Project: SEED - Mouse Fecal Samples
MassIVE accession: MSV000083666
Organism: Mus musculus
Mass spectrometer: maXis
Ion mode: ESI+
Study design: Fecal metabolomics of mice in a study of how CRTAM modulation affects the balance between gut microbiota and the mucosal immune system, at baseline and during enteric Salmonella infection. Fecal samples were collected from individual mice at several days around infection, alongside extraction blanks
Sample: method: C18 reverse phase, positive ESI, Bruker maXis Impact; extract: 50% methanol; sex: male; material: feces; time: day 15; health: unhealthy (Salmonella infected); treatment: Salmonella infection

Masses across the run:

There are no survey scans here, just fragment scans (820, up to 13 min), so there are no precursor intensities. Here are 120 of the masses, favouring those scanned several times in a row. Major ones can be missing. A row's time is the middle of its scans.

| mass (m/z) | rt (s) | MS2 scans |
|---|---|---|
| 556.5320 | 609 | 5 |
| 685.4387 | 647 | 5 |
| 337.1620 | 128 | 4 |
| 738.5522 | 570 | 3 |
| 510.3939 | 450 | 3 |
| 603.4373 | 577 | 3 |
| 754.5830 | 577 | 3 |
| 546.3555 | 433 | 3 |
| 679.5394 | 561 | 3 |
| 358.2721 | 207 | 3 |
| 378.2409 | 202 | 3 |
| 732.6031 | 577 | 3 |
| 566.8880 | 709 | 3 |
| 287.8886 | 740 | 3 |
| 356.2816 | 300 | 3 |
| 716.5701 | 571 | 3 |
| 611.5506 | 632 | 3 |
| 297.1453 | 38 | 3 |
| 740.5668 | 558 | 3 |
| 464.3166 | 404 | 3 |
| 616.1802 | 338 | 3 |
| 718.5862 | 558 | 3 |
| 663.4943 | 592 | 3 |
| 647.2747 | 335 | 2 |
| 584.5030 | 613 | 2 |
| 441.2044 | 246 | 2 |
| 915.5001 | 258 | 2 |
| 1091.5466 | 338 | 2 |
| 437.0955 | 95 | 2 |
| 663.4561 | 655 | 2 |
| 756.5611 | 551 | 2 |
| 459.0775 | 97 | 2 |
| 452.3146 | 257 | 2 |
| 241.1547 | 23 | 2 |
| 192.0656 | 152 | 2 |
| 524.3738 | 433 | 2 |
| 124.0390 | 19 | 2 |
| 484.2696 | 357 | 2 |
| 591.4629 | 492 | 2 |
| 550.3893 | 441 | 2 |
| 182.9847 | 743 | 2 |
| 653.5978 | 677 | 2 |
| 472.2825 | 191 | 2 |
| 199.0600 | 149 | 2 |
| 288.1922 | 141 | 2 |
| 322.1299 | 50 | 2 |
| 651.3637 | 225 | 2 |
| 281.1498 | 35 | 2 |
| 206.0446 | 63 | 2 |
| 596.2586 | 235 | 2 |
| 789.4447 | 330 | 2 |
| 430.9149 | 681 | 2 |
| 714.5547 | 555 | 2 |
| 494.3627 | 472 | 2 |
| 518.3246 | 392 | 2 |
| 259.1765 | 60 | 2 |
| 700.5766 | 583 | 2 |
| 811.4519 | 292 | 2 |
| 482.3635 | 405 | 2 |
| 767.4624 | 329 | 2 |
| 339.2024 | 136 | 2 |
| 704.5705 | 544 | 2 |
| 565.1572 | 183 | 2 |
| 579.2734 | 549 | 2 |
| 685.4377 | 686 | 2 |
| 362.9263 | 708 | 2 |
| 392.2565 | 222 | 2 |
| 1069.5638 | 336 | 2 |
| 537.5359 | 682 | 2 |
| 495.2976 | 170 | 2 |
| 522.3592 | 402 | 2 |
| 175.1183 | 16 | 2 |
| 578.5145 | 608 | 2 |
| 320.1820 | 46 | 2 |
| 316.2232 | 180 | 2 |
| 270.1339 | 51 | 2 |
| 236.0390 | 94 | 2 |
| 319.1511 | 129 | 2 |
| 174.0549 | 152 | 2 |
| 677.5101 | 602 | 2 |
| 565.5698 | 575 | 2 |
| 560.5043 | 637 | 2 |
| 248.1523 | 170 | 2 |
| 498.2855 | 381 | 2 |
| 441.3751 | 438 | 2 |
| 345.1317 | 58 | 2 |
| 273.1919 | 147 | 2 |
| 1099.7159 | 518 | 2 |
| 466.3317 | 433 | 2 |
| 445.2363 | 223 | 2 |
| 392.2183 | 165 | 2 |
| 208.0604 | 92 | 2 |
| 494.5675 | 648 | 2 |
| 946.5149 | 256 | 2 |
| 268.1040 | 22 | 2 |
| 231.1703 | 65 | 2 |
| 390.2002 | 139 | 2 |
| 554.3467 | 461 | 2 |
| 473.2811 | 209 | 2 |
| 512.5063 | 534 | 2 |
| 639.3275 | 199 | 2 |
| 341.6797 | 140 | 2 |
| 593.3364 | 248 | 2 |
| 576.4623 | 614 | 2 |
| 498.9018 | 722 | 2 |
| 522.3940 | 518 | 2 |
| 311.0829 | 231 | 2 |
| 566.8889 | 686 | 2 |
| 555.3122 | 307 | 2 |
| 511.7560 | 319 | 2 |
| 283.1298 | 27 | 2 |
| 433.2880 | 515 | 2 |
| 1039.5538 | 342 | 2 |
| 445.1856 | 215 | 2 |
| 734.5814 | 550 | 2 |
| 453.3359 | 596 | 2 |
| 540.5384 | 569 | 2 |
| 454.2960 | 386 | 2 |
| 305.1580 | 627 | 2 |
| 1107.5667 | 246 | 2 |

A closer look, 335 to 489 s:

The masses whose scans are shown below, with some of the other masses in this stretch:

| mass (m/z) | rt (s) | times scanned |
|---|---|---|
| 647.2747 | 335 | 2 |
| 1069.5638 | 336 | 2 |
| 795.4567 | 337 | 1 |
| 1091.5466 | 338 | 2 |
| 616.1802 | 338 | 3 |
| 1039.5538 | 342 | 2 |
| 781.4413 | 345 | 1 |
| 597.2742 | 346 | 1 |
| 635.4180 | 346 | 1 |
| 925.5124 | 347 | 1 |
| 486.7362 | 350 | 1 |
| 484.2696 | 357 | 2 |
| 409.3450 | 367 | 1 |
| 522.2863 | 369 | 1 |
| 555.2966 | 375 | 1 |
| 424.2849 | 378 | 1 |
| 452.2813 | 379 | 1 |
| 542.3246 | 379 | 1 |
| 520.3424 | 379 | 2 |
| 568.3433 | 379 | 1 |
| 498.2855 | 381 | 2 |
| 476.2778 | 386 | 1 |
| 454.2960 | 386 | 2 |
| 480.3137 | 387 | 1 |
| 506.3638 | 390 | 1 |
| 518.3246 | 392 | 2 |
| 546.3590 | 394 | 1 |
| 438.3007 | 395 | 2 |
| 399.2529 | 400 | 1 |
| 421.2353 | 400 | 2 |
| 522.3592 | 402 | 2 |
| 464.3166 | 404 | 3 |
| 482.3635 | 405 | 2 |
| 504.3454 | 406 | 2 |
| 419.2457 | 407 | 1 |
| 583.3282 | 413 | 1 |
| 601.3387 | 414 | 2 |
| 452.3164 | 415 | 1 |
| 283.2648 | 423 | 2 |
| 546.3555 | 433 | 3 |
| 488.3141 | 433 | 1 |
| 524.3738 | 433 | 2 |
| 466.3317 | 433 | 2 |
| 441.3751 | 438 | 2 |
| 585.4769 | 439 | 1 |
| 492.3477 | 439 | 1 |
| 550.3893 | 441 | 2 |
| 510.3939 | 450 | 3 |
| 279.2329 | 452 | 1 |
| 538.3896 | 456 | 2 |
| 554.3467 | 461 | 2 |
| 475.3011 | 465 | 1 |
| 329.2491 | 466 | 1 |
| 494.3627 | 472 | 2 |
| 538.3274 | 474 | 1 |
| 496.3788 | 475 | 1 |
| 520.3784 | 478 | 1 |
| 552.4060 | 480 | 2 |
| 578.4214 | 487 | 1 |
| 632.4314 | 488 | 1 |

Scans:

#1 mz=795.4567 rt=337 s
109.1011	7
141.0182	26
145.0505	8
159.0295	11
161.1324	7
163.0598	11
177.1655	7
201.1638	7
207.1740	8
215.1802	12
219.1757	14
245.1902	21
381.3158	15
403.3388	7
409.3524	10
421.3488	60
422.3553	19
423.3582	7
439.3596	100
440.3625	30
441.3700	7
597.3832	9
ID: Likely CC1(C)CC(=O)C2(C)CCC3(C)C(=CCC4C5(C)CCC(OC6OC(C(=O)O)C(O)C(O)C6OC6OC(CO)C(O)C(O)C6O)C(C)(CO)C5CCC43C)C2C1 or a close isomer (C42H66O14, [M+H]+). Estimated probability 0.86.
Annotated peaks: 109.1011: C8H13+; 141.0182: C6H5O4+; 145.0505: C6H9O4+; 159.0295: C6H7O5+; 161.1324: C12H17+; 163.0598: C6H11O5+; 201.1638: C15H21+; 215.1802: C16H23+; 219.1757: C15H23O+; 245.1902: C17H25O+; 381.3158: C27H41O+; 403.3388: C30H43+; 421.3488: C30H45O+; 422.3553: C30H46O+•; 439.3596: C30H47O2+; 597.3832: C36H53O7+

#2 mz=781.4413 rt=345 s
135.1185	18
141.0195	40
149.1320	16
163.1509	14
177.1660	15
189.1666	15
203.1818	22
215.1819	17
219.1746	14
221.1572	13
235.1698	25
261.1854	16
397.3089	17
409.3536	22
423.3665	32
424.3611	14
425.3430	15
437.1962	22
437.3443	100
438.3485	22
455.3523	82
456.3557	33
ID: By mass alone: 141.0195 C6H5O4+. No formula scored well. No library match.

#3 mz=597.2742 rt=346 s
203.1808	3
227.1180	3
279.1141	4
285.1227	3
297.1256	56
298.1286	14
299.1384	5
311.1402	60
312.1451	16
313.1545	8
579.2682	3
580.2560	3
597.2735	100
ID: Ion C34H37N4O6+, likely [M+H]+ of C34H36N4O6; structure open. Estimated probability 0.91. Likely class: Tetrapyrroles and derivatives.
Annotated peaks: 203.1808: C15H23+; 227.1180: C14H15N2O+; 279.1141: C17H15N2O2+; 297.1256: C17H17N2O3+; 311.1402: C18H19N2O3+; 313.1545: C18H21N2O3+; 597.2735: C34H37N4O6+ (precursor)
Candidates for C34H36N4O6 [M+H]+, with the chance of each: C=CC1=C(C)C(C=c2[nH]c(=Cc3[nH]c(C=C4NC(=O)C(C)=C4C=C)c(C)c3CCC(=O)O)c(CCC(=O)OC)c2C)=NC1=O (in silico): 5%; C=CC1=C(C)C(C=c2[nH]c(=Cc3[nH]c(C=C4NC(=O)C(C)=C4C=C)c(C)c3CCC(=O)OC)c(CCC(=O)O)c2C)=NC1=O (in silico): 5%; something else: 90%

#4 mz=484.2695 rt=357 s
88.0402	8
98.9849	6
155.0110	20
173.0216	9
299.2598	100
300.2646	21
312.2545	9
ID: Composition C21H43NO9P+; not identified further. Estimated probability 1.00. Likely class: Glycerophospholipids.
Annotated peaks: 88.0402: C3H6NO2+; 98.9849: H4O4P+; 155.0110: C3H8O5P+; 173.0216: C3H10O6P+; 299.2598: C18H35O3+; 312.2545: C18H34NO3+

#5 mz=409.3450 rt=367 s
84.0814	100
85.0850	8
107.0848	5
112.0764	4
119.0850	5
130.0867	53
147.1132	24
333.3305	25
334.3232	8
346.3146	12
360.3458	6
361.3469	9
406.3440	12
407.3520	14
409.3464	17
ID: Ion C24H45N2O3+, likely [M+H]+ of C24H44N2O3; structure open. Estimated probability 0.92. Likely class: Carboxylic acids and derivatives. A better scan would help confirm this.
Annotated peaks: 84.0814: C5H10N+; 112.0764: C6H10NO+; 119.0850: C9H11+; 130.0867: C6H12NO2+; 147.1132: C6H15N2O2+; 409.3464: C24H45N2O3+ (precursor)

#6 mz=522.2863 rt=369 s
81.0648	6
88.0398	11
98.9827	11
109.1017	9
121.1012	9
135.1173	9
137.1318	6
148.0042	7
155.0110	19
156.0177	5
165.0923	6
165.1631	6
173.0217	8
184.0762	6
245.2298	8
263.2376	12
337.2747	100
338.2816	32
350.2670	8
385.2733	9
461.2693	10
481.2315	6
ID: Tentatively the lipid LPS 18:2 (C24H44NO9P, [M+H]+). Estimated probability 0.70.
Annotated peaks: 88.0398: C3H6NO2+; 109.1017: C8H13+; 121.1012: C9H13+; 135.1173: C10H15+; 155.0110: C3H8O5P+; 165.0923: C10H13O2+; 173.0217: C3H10O6P+; 184.0762: C12H10NO+; 263.2376: C18H31O+; 337.2747: C21H37O3+; 338.2816: C17H41NO3P+; 385.2733: C18H42O6P+; 461.2693: C23H42O7P+ (CH3NO2 lost)

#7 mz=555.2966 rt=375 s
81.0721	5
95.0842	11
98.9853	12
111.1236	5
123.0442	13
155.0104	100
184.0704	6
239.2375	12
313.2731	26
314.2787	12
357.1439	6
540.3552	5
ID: Tentatively the lipid LPI 16:0 (C25H49O12P, [M+H-H2O]+). Another ion of the same compound would help confirm this. Estimated probability 0.52.
Annotated peaks: 98.9853: H4O4P+; 123.0442: C7H7O2+; 155.0104: C3H8O5P+; 239.2375: C16H31O+

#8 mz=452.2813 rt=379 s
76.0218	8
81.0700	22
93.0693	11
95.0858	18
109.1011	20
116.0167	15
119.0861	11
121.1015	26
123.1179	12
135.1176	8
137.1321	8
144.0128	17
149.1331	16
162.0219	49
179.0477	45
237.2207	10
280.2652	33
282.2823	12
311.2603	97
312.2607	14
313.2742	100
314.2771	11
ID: lysophosphatidylethanolamine; LPE 16:1; C21H42NO7P; [M+H]+. Double-bond position and branching are not determined.
Annotated peaks: 81.0700: C6H9+; 93.0693: C7H9+; 95.0858: C7H11+; 109.1011: C8H13+; 119.0861: C9H11+; 121.1015: C9H13+; 123.1179: C9H15+; 135.1176: C10H15+; 137.1321: C10H17+; 149.1331: C11H17+; 179.0477: C6H12O4P+; 280.2652: C18H34NO+; 311.2603: C19H35O3+; 313.2742: C19H37O3+

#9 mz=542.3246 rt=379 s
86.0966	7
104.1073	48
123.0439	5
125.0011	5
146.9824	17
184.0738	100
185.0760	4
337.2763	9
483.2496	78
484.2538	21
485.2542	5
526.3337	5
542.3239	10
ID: Composition C26H50NNaO7P+; not identified further. Estimated probability 0.97. Likely class: Glycerophospholipids.
Annotated peaks: 86.0966: C5H12N+; 104.1073: C5H14NO+; 123.0439: C7H7O2+; 146.9824: C2H5NaO4P+; 337.2763: C21H37O3+; 483.2496: C23H41NaO7P+ (C3H9N lost); 542.3239: C26H50NNaO7P+ (precursor)

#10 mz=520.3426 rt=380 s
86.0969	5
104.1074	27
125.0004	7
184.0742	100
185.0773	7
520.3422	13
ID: Fragments are those of a lysophosphatidylcholine. Mass fits LPC 18:2, C26H50NO7P, as [M+H]+.
Annotated peaks: 86.0969: C5H12N+; 104.1074: C5H14NO+; 125.0004: C2H6O4P+; 184.0742: C5H15NO4P+; 520.3422: C26H51NO7P+ (precursor)

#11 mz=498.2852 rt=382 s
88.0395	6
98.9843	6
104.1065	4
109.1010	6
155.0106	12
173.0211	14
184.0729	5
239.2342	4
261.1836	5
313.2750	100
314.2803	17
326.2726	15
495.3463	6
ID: Composition C22H45NO9P+; not identified further. Estimated probability 1.00. Likely class: Glycerophospholipids.
Annotated peaks: 88.0395: C3H6NO2+; 98.9843: H4O4P+; 104.1065: C5H14NO+; 109.1010: C8H13+; 155.0106: C3H8O5P+; 173.0211: C3H10O6P+; 313.2750: C19H37O3+

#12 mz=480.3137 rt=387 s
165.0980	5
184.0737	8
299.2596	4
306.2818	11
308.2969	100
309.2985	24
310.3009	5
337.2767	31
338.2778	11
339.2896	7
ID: Composition C23H47NO7P+; not identified further. Estimated probability 0.91. Likely class: Glycerophospholipids.
Annotated peaks: 184.0737: C5H15NO4P+; 299.2596: C18H35O3+; 308.2969: C20H38NO+; 339.2896: C21H39O3+

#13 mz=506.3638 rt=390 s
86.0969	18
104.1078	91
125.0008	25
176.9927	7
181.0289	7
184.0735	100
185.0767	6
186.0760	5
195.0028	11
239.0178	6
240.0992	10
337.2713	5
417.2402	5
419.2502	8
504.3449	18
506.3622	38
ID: Lipid LPC O-18:2 (C26H52NO6P, [M+H]+); chains and positions are not fixed. Estimated probability 0.93.
Annotated peaks: 86.0969: C5H12N+; 104.1078: C5H14NO+; 125.0008: C2H6O4P+; 184.0735: C5H15NO4P+; 506.3622: C26H53NO6P+ (precursor)

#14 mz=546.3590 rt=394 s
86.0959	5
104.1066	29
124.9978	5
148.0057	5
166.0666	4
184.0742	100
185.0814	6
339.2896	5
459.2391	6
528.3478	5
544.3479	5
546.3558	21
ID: Level 3: LPC 20:3 | C28H52NO7P | [M+H]+.
Annotated peaks: 86.0959: C5H12N+; 104.1066: C5H14NO+; 166.0666: C12H8N+; 184.0742: C5H15NO4P+; 185.0814: C9H13O4+; 339.2896: C21H39O3+; 528.3478: C28H51NO6P+ (H2O lost); 546.3558: C28H53NO7P+ (precursor)

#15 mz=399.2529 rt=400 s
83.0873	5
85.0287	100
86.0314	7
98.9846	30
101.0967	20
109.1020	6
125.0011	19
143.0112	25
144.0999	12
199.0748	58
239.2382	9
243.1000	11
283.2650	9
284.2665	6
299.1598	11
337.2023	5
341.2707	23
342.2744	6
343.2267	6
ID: Likely Tri(butoxyethyl)phosphate, CCCCOCCOP(=O)(OCCOCCCC)OCCOCCCC or a close isomer (C18H39O7P, [M+H]+). Estimated probability 0.82. Likely class: Organic phosphoric acids and derivatives.
Annotated peaks: 85.0287: C4H5O2+; 98.9846: H4O4P+; 101.0967: C6H13O+; 109.1020: C8H13+; 125.0011: C2H6O4P+; 143.0112: C2H8O5P+; 239.2382: C16H31O+; 243.1000: C8H20O6P+; 343.2267: C15H36O6P+ (C3H4O lost)
Candidates for C18H39O7P [M+H]+, with the chance of each: Tri(butoxyethyl)phosphate, CCCCOCCOP(=O)(OCCOCCCC)OCCOCCCC: 45%; tris[1-(2-methylpropoxy)ethyl] phosphate, CC(C)COC(C)OP(=O)(OC(C)OCC(C)C)OC(C)OCC(C)C: 6%; something else: 49%

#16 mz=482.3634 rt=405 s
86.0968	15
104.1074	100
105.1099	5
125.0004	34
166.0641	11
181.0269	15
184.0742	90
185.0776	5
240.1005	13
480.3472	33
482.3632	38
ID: Level 3: C24H52NO6P | [M+H]+ | LPC O-16:0 or isomer. (ether lysophosphatidylcholine).
Annotated peaks: 86.0968: C5H12N+; 104.1074: C5H14NO+; 125.0004: C2H6O4P+; 166.0641: C5H13NO3P+; 184.0742: C5H15NO4P+; 482.3632: C24H53NO6P+ (precursor)

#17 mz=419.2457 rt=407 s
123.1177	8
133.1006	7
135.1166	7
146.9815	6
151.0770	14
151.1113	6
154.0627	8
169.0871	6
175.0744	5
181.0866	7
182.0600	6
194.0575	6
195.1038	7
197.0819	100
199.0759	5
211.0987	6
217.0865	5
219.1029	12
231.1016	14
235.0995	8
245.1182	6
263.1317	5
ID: Composition C24H35O6+; not identified further. Estimated probability 0.99. Likely class: Prenol lipids.
Annotated peaks: 123.1177: C9H15+; 135.1166: C10H15+; 169.0871: C9H13O3+; 181.0866: C10H13O3+; 197.0819: C10H13O4+; 199.0759: C13H11O2+; 217.0865: C13H13O3+; 219.1029: C13H15O3+; 231.1016: C14H15O3+; 245.1182: C15H17O3+

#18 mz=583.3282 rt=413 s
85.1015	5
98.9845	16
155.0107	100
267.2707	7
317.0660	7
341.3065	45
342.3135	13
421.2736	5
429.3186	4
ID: Probably LPI 18:0, C27H53O12P, as [M+H-H2O]+. Estimated probability 0.78.
Annotated peaks: 85.1015: C6H13+; 98.9845: H4O4P+; 155.0107: C3H8O5P+; 341.3065: C21H41O3+; 421.2736: C21H42O6P+

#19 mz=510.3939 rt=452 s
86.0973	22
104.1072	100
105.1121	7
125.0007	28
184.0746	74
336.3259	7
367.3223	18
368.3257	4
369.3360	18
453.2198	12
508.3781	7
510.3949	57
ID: Probably LPC O-18:0, C26H56NO6P, as [M+H]+. Estimated probability 0.75.
Annotated peaks: 86.0973: C5H12N+; 104.1072: C5H14NO+; 125.0007: C2H6O4P+; 184.0746: C5H15NO4P+; 367.3223: C23H43O3+; 369.3360: C23H45O3+; 510.3949: C26H57NO6P+ (precursor)

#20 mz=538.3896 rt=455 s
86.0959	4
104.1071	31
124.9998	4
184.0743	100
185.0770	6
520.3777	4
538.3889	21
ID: LPC 19:0, C27H56NO7P, [M+H]+; lysophosphatidylcholine by its class-specific fragments.
Annotated peaks: 86.0959: C5H12N+; 104.1071: C5H14NO+; 124.9998: C2H6O4P+; 184.0743: C5H15NO4P+; 520.3777: C27H55NO6P+ (H2O lost); 538.3889: C27H57NO7P+ (precursor)

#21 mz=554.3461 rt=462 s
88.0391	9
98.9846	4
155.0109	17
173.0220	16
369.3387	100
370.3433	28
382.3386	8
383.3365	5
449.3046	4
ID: Composition C26H53NO9P+; not identified further. Estimated probability 1.00. Likely class: Glycerophospholipids.
Annotated peaks: 88.0391: C3H6NO2+; 98.9846: H4O4P+; 155.0109: C3H8O5P+; 173.0220: C3H10O6P+; 369.3387: C23H45O3+; 449.3046: C23H46O6P+

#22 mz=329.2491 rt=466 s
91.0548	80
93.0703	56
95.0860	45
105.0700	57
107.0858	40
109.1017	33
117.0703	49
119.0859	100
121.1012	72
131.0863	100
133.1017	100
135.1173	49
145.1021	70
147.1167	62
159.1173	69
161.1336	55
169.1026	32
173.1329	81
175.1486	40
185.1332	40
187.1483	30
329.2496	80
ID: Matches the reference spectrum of FA 22:6: C22H32O2, ion [M+H]+. Double-bond position and branching are not determined. Class: fatty acid.
Annotated peaks: 91.0548: C7H7+; 93.0703: C7H9+; 95.0860: C7H11+; 105.0700: C8H9+; 107.0858: C8H11+; 109.1017: C8H13+; 117.0703: C9H9+; 119.0859: C9H11+; 121.1012: C9H13+; 131.0863: C10H11+; 133.1017: C10H13+; 135.1173: C10H15+; 145.1021: C11H13+; 147.1167: C11H15+; 159.1173: C12H15+; 161.1336: C12H17+; 169.1026: C13H13+; 173.1329: C13H17+; 175.1486: C13H19+; 185.1332: C14H17+; 187.1483: C14H19+; 329.2496: C22H33O2+ (precursor)

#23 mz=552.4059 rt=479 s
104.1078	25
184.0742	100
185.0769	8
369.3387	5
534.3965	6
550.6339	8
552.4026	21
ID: Level 3: LPC 20:0 | C28H58NO7P | [M+H]+. The spectrum gives chain length, not branching or attachment site.
Annotated peaks: 104.1078: C5H14NO+; 184.0742: C5H15NO4P+; 369.3387: C23H45O3+; 552.4026: C28H59NO7P+ (precursor)

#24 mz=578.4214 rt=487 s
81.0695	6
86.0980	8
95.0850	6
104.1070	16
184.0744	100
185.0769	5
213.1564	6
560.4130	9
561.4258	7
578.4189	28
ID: Level 3: LPC 22:1 | C30H60NO7P | [M+H]+. Double-bond position and branching are not determined.
Annotated peaks: 81.0695: C6H9+; 95.0850: C7H11+; 104.1070: C5H14NO+; 184.0744: C5H15NO4P+; 578.4189: C30H61NO7P+ (precursor)

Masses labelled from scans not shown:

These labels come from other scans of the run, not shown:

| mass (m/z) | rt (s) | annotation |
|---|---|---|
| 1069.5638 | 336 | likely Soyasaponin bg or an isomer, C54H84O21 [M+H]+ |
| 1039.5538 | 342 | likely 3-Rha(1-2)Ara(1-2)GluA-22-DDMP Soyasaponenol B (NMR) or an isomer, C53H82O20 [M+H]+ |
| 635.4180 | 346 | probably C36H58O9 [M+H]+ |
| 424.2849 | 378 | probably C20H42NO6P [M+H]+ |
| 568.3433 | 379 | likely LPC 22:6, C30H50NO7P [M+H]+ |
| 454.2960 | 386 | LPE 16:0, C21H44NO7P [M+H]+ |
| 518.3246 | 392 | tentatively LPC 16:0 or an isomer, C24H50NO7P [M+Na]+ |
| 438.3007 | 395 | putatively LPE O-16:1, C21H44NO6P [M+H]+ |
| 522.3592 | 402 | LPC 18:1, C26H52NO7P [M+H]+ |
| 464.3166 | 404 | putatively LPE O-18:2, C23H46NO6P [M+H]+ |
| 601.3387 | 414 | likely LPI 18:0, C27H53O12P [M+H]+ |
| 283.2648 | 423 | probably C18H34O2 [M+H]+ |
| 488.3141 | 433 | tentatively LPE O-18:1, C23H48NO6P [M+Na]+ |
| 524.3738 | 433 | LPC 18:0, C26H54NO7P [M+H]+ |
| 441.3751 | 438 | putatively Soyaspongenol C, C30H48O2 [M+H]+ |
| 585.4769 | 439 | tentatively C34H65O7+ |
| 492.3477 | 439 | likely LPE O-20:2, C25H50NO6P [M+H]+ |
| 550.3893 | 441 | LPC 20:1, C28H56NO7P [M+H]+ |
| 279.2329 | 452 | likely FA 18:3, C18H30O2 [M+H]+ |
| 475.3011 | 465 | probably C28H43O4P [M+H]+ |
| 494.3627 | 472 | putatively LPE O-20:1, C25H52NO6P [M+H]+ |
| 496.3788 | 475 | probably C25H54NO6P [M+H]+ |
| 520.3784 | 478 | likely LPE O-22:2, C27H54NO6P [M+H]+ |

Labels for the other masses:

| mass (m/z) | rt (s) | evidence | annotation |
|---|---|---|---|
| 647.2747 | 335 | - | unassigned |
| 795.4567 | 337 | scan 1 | likely CC1(C)CC(=O)C2(C)CCC3(C)C(=CCC4C5(C)CCC(OC6OC(C(=O)O)C(O)C(O)C6OC6OC(CO)C(O)C(O)C6O)C(C)(CO)C5CCC43C)C2C1 or an isomer, C42H66O14 [M+H]+ |
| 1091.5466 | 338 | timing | probably [M+Na]+ of the molecule that gives 1069.5638 (likely Soyasaponin bg or an isomer) |
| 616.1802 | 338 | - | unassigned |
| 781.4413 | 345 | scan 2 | unassigned |
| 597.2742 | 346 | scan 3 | probably C34H36N4O6 [M+H]+ |
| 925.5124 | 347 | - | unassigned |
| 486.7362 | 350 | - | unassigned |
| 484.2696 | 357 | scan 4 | C21H43NO9P+ |
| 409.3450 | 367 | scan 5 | probably C24H44N2O3 [M+H]+ |
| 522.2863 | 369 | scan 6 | tentatively LPS 18:2, C24H44NO9P [M+H]+ |
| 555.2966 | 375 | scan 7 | tentatively LPI 16:0, C25H49O12P [M+H-H2O]+ |
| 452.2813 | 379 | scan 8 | LPE 16:1, C21H42NO7P [M+H]+ |
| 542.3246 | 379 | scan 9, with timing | probably [M+Na]+ of the molecule that gives 520.3424 (LPC 18:2) |
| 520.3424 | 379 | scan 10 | LPC 18:2, C26H50NO7P [M+H]+ |
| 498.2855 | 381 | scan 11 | C22H45NO9P+ |
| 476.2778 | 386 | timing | probably [M+Na]+ of the molecule that gives 454.2960 (LPE 16:0) |
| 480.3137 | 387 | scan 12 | C23H47NO7P+ |
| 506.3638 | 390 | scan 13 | LPC O-18:2, C26H52NO6P [M+H]+ |
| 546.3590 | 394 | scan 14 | LPC 20:3, C28H52NO7P [M+H]+ |
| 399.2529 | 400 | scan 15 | likely Tri(butoxyethyl)phosphate or an isomer, C18H39O7P [M+H]+, usually a lab contaminant |
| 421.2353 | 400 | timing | probably [M+Na]+ of the molecule that gives 399.2529 (likely Tri(butoxyethyl)phosphate or an isomer), usually a lab contaminant |
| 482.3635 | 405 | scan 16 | tentatively LPC O-16:0 or an isomer, C24H52NO6P [M+H]+ |
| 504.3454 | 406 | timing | probably [M+Na]+ of the molecule that gives 482.3635 (tentatively LPC O-16:0 or an isomer) |
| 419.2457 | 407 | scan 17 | C24H35O6+ |
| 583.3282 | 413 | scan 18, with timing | probably [M+H-H2O]+ of the molecule that gives 601.3387 (likely LPI 18:0) |
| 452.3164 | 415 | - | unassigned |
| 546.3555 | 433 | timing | probably [M+Na]+ of the molecule that gives 524.3738 (LPC 18:0) |
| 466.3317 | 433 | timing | probably [M+H]+ of the molecule that gives 488.3141 (tentatively LPE O-18:1) |
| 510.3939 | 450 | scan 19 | likely LPC O-18:0, C26H56NO6P [M+H]+ |
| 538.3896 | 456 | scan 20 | LPC 19:0, C27H56NO7P [M+H]+ |
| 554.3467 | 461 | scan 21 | C26H53NO9P+ |
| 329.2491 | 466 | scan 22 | putatively FA 22:6, C22H32O2 [M+H]+ |
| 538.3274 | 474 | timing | probably [M+2Na-H]+ of the molecule that gives 494.3627 (putatively LPE O-20:1) |
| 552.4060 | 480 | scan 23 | LPC 20:0, C28H58NO7P [M+H]+ |
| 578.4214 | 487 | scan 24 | LPC 22:1, C30H60NO7P [M+H]+ |
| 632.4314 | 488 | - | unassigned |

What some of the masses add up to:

- At 336 s, 2 masses probably come from one molecule, likely Soyasaponin bg or an isomer (C54H84O21): 1069.5638 [M+H]+ and 1091.5466 [M+Na]+.
- At 379 s, 2 masses probably come from one molecule, LPC 18:2 (C26H50NO7P): 520.3424 [M+H]+ and 542.3246 [M+Na]+.
- At 386 s, 2 masses probably come from one molecule, LPE 16:0 (C21H44NO7P): 454.2960 [M+H]+ and 476.2778 [M+Na]+.
- At 400 s, 2 masses probably come from one molecule, likely Tri(butoxyethyl)phosphate or an isomer (C18H39O7P), usually a lab contaminant: 399.2529 [M+H]+ and 421.2353 [M+Na]+.
- At 405 s, 2 masses probably come from one molecule, tentatively LPC O-16:0 or an isomer (C24H52NO6P): 482.3635 [M+H]+ and 504.3454 [M+Na]+.
- At 414 s, 2 masses probably come from one molecule, likely LPI 18:0 (C27H53O12P): 601.3387 [M+H]+ and 583.3282 [M+H-H2O]+.
- At 433 s, 2 masses probably come from one molecule, tentatively LPE O-18:1 (C23H48NO6P): 488.3141 [M+Na]+ and 466.3317 [M+H]+.
- At 433 s, 2 masses probably come from one molecule, LPC 18:0 (C26H54NO7P): 524.3738 [M+H]+ and 546.3555 [M+Na]+.
- At 472 s, 2 masses probably come from one molecule, putatively LPE O-20:1 (C25H52NO6P): 494.3627 [M+H]+ and 538.3274 [M+2Na-H]+.